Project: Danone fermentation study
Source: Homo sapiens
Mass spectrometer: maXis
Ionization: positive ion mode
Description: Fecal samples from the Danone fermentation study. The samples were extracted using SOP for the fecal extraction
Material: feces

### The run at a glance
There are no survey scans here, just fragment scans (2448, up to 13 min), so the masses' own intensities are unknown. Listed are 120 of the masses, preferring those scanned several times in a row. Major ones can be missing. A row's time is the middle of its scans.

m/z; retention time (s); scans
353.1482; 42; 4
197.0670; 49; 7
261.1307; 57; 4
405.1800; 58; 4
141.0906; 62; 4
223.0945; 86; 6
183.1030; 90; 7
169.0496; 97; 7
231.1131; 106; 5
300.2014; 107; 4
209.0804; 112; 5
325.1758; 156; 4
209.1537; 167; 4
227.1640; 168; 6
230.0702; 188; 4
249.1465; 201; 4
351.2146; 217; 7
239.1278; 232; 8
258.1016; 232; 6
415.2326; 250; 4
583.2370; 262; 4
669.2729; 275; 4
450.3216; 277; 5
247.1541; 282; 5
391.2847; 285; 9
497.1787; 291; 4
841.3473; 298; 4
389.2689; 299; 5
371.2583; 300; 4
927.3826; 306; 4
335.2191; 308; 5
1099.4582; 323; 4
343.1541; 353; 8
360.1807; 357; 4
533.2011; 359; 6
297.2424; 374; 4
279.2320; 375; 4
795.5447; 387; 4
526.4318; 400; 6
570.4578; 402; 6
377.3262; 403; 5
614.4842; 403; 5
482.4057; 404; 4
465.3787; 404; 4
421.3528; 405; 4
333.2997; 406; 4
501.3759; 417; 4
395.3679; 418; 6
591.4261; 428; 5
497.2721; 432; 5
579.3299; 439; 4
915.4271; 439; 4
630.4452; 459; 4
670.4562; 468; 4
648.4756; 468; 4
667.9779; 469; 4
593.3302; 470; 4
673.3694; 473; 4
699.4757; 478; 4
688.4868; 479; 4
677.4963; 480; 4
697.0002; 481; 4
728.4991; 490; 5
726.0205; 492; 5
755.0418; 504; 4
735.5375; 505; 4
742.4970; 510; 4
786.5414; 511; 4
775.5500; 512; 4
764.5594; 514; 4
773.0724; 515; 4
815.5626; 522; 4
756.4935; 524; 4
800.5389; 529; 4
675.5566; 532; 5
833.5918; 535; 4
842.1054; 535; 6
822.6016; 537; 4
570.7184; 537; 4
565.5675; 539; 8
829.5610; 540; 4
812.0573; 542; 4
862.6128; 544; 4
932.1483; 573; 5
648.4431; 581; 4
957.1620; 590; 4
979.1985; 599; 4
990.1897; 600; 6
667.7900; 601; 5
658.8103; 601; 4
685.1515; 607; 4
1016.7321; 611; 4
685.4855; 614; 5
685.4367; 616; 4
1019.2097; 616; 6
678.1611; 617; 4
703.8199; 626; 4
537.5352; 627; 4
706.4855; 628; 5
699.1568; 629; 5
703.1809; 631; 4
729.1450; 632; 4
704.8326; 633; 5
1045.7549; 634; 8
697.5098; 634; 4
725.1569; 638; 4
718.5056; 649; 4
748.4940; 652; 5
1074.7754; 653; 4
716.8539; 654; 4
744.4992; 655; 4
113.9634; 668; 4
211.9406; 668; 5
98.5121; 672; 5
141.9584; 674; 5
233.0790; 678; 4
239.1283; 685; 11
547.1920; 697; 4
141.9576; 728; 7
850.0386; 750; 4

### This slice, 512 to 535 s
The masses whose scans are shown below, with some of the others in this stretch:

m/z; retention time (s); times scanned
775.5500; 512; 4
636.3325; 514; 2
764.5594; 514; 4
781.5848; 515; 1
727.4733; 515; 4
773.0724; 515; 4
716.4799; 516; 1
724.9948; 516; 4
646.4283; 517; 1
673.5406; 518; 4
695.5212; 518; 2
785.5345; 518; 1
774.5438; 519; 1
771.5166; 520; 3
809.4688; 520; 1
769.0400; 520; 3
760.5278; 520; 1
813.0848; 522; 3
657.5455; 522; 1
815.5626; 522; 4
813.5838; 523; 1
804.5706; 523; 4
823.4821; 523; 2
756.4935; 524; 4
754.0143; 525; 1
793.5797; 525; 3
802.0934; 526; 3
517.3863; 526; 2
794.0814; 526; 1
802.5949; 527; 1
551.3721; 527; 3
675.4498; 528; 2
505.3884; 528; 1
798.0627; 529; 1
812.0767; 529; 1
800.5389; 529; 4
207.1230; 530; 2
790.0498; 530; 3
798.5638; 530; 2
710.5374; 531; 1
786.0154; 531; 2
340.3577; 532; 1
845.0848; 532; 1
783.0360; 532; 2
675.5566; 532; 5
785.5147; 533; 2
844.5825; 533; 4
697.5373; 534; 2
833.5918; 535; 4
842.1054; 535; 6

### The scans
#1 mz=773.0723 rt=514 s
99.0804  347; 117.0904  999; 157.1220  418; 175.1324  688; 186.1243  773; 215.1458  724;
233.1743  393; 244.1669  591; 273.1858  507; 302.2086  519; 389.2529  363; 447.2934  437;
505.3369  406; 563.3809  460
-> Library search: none. Formula: undetermined. Fragments with one fitting formula: 157.1220 C9H17O2+, 99.0804 C6H11O+.

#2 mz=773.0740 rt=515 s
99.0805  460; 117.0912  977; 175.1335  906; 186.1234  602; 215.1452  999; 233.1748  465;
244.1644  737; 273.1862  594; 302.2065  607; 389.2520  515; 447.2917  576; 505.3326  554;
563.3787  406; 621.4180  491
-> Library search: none. Formula: undetermined. Fragments with one fitting formula: 117.0912 C6H13O2+, 99.0805 C6H11O+.

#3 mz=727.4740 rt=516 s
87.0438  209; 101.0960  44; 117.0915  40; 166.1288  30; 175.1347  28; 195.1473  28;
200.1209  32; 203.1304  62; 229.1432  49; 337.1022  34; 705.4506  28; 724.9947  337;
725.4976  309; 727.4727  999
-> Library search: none. Formula: undetermined. Fragments with one fitting formula: 101.0960 C6H13O+, 87.0438 C4H7O2+.

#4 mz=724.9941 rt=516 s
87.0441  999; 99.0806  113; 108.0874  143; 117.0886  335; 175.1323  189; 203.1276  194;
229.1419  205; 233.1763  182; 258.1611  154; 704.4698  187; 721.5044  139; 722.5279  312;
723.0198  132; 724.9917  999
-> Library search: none. Formula: undetermined. Fragments with one fitting formula: 99.0806 C6H11O+, 87.0441 C4H7O2+.

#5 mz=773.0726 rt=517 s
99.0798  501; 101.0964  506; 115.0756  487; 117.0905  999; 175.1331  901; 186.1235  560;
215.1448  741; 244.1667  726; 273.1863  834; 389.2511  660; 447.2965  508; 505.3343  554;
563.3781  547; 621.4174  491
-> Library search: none. Formula: undetermined. Fragments with one fitting formula: 117.0905 C6H13O2+, 115.0756 C6H11O2+, 101.0964 C6H13O+.

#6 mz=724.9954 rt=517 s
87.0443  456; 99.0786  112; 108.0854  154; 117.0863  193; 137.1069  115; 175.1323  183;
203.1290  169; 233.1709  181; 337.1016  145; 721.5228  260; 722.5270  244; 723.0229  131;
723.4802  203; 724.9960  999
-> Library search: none. Formula: undetermined. Fragments with one fitting formula: 137.1069 C8H13N2+, 87.0443 C4H7O2+.

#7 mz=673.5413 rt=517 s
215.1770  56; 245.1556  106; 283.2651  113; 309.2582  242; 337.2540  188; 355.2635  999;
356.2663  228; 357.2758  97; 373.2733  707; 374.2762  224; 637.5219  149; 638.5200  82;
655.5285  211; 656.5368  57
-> Ion formula C42H73O6+; adduct and structure open. A better scan would help confirm this. Confidence 0.95.

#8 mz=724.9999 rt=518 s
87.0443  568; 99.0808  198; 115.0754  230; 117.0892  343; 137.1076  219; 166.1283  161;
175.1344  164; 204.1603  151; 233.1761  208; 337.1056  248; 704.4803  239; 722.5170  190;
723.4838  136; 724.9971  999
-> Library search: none. Formula: undetermined. Fragments with one fitting formula: 137.1076 C8H13N2+, 115.0754 C6H11O2+, 99.0808 C6H11O+, 87.0443 C4H7O2+.

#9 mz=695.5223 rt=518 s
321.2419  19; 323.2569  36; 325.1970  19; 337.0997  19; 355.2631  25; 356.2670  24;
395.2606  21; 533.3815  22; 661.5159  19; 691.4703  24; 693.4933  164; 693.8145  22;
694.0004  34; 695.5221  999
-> Ion formula C42H72NaO6+; adduct and structure open. This ion alone may not settle the call.

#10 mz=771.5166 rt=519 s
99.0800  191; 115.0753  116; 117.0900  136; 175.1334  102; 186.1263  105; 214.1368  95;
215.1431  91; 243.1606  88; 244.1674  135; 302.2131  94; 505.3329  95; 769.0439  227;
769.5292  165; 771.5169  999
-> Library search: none. Formula: undetermined. Fragments with one fitting formula: 115.0753 C6H11O2+, 99.0800 C6H11O+.

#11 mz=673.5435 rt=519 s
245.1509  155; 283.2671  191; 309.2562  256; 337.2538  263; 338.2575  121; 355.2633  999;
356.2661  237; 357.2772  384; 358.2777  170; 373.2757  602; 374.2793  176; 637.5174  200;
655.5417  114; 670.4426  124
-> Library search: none. Formula: undetermined.

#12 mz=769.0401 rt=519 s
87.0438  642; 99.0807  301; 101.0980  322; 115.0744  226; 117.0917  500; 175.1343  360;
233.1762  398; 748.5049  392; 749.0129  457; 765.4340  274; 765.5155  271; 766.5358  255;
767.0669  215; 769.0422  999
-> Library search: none. Formula: undetermined. Fragments with one fitting formula: 99.0807 C6H11O+, 87.0438 C4H7O2+.

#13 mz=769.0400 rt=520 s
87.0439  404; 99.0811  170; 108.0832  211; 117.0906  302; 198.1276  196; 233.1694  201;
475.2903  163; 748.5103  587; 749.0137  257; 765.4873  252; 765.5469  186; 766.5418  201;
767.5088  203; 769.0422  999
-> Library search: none. Formula: undetermined. Fragments with one fitting formula: 117.0906 C6H13O2+, 87.0439 C4H7O2+.

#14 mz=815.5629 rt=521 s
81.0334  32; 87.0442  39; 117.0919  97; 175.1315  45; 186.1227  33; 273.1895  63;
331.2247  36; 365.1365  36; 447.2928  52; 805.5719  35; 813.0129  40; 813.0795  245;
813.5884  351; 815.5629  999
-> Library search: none. Formula: undetermined. Fragments with one fitting formula: 87.0442 C4H7O2+, 81.0334 C5H5O+.

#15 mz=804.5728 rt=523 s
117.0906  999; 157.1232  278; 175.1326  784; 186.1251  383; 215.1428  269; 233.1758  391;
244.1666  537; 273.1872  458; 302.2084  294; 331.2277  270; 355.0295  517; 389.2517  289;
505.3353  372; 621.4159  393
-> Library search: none. Formula: undetermined. Fragments with one fitting formula: 117.0906 C6H13O2+.

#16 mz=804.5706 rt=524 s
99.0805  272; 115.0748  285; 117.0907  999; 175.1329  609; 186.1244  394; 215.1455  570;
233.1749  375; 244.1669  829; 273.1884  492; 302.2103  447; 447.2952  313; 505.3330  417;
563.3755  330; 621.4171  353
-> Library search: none. Formula: undetermined. Fragments with one fitting formula: 117.0907 C6H13O2+, 115.0748 C6H11O2+, 99.0805 C6H11O+.

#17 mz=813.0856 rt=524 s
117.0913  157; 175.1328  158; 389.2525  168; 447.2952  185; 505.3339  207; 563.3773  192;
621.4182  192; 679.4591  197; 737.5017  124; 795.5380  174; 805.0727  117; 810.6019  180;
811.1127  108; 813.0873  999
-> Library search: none. Formula: undetermined. Fragments with one fitting formula: 117.0913 C6H13O2+.

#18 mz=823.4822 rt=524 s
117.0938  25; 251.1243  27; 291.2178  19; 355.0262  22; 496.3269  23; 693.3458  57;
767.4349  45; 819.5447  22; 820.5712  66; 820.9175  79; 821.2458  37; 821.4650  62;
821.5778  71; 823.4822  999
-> Peaks explained: 693.3458 C34H54NaO13+, 251.1243 C12H20NaO4+. Best ion formula, uncertain: C42H72NaO14+.

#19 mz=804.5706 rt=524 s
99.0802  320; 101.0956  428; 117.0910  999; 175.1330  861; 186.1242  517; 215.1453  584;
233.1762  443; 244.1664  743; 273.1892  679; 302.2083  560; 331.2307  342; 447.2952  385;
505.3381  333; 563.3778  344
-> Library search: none. Formula: undetermined. Fragments with one fitting formula: 117.0910 C6H13O2+, 101.0956 C6H13O+, 99.0802 C6H11O+.

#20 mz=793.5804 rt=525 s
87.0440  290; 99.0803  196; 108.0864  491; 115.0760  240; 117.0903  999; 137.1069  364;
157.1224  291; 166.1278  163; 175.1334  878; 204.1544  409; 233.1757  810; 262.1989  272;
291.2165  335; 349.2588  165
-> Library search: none. Formula: undetermined. Fragments with one fitting formula: 157.1224 C9H17O2+, 137.1069 C8H13N2+, 99.0803 C6H11O+, 87.0440 C4H7O2+.

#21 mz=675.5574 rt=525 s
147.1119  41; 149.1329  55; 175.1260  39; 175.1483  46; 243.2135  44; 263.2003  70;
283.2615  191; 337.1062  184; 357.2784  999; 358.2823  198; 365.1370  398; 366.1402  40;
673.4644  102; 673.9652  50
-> Assigned ions: 357.2784 C24H37O2+, 263.2003 C17H27O2+, 149.1329 C11H17+. Best ion formula, uncertain: C42H75O6+.

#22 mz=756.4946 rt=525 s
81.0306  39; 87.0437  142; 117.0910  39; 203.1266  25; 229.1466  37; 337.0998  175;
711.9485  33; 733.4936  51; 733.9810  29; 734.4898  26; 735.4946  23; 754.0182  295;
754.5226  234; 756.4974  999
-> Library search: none. Formula: undetermined. Fragments with one fitting formula: 117.0910 C6H13O2+, 87.0437 C4H7O2+.

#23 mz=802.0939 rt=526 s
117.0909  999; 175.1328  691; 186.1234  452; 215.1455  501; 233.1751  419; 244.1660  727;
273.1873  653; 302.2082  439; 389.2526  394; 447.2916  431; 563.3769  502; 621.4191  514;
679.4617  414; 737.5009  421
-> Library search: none. Formula: undetermined. Fragments with one fitting formula: 117.0909 C6H13O2+.

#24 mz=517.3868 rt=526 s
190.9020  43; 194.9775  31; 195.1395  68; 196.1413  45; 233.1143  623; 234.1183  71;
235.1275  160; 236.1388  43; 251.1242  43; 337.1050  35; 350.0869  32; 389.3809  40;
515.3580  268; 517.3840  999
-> C30H54NaO5+; most likely C30H54O5 as [M+Na]+. No structure assigned. A better scan would help confirm this. Confidence 0.82.

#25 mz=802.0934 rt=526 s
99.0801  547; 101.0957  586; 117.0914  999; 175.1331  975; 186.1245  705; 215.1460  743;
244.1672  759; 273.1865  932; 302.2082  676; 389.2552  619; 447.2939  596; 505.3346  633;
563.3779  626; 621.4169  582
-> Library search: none. Formula: undetermined. Fragments with one fitting formula: 117.0914 C6H13O2+, 101.0957 C6H13O+, 99.0801 C6H11O+.

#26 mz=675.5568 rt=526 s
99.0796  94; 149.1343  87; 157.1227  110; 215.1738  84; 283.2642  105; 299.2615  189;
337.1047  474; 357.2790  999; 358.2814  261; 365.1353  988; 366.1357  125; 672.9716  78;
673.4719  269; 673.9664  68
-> Best ion formula, uncertain: C42H75O6+. A better scan would help confirm this.

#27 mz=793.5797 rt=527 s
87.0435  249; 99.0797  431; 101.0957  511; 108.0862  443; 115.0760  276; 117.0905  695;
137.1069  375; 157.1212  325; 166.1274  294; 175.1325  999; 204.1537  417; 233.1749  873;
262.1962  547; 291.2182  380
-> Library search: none. Formula: undetermined. Fragments with one fitting formula: 137.1069 C8H13N2+, 117.0905 C6H13O2+, 101.0957 C6H13O+, 87.0435 C4H7O2+.

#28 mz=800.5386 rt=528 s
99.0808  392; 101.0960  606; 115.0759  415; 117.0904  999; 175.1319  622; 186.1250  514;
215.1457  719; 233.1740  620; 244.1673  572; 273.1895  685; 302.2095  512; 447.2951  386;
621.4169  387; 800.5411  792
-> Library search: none. Formula: undetermined. Fragments with one fitting formula: 101.0960 C6H13O+, 99.0808 C6H11O+.

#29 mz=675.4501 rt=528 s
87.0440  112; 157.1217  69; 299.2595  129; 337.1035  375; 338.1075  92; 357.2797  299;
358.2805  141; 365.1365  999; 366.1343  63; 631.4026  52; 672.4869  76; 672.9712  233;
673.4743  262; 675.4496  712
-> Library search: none. Formula: undetermined. Fragments with one fitting formula: 157.1217 C9H17O2+, 87.0440 C4H7O2+.

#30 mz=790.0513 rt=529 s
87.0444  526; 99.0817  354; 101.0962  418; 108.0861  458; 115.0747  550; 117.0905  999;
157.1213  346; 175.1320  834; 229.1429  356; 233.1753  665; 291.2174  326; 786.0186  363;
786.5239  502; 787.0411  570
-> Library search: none. Formula: undetermined. Fragments with one fitting formula: 117.0905 C6H13O2+, 101.0962 C6H13O+, 87.0444 C4H7O2+.

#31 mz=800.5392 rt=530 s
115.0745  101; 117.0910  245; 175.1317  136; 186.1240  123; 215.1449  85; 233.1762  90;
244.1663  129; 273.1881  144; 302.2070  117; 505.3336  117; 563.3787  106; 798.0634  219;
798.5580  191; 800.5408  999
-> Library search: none. Formula: undetermined. Fragments with one fitting formula: 117.0910 C6H13O2+.

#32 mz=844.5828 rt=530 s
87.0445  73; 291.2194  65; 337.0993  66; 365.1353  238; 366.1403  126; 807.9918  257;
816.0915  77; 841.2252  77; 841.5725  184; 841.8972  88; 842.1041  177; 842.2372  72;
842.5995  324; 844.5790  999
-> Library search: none. Formula: undetermined. Fragments with one fitting formula: 87.0445 C4H7O2+.

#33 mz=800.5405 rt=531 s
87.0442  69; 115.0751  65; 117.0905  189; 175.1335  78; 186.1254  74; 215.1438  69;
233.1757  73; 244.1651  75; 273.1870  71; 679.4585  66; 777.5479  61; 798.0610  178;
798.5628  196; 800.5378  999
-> Best ion formula, uncertain: C43H79NO10P+. A better scan would help confirm this.

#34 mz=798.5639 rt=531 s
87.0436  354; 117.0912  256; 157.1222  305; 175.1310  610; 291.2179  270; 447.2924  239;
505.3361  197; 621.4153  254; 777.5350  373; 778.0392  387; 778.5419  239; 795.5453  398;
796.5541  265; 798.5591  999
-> Best ion formula, uncertain: C44H81NO9P+. This spectrum alone may not be enough to confirm it.

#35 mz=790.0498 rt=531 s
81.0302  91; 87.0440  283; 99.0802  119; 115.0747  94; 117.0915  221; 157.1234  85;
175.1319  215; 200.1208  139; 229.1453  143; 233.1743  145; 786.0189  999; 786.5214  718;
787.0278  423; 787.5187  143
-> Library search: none. Formula: undetermined. Fragments with one fitting formula: 99.0802 C6H11O+, 87.0440 C4H7O2+.

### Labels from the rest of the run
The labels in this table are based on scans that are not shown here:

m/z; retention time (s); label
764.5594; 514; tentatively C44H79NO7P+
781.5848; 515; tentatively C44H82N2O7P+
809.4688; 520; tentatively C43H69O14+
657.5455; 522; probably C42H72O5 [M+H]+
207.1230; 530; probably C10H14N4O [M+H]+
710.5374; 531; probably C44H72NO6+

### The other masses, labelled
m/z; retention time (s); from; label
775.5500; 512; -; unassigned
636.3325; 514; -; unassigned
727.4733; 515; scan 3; unassigned
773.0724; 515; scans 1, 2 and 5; unassigned
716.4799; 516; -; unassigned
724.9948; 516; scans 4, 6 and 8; unassigned
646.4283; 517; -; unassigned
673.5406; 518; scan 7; probably C42H73O6+
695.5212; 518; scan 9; probably C42H72NaO6+
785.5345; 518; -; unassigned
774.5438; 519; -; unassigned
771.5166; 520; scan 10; unassigned
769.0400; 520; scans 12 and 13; unassigned
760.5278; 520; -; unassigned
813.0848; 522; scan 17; unassigned
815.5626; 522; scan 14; unassigned
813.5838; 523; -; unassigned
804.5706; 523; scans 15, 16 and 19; unassigned
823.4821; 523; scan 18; tentatively C42H72NaO14+
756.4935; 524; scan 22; unassigned
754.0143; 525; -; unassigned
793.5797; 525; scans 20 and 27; unassigned
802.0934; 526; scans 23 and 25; unassigned
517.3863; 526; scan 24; probably C30H54O5 [M+Na]+
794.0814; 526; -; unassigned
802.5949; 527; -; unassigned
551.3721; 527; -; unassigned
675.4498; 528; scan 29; unassigned
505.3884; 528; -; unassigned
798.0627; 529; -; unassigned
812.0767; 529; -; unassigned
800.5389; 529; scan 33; tentatively C43H79NO10P+
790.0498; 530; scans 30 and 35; unassigned
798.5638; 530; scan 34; tentatively C44H81NO9P+
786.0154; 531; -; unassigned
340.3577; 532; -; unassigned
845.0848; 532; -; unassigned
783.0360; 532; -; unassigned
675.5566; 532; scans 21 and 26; tentatively C42H75O6+
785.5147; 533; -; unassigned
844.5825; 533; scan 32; unassigned
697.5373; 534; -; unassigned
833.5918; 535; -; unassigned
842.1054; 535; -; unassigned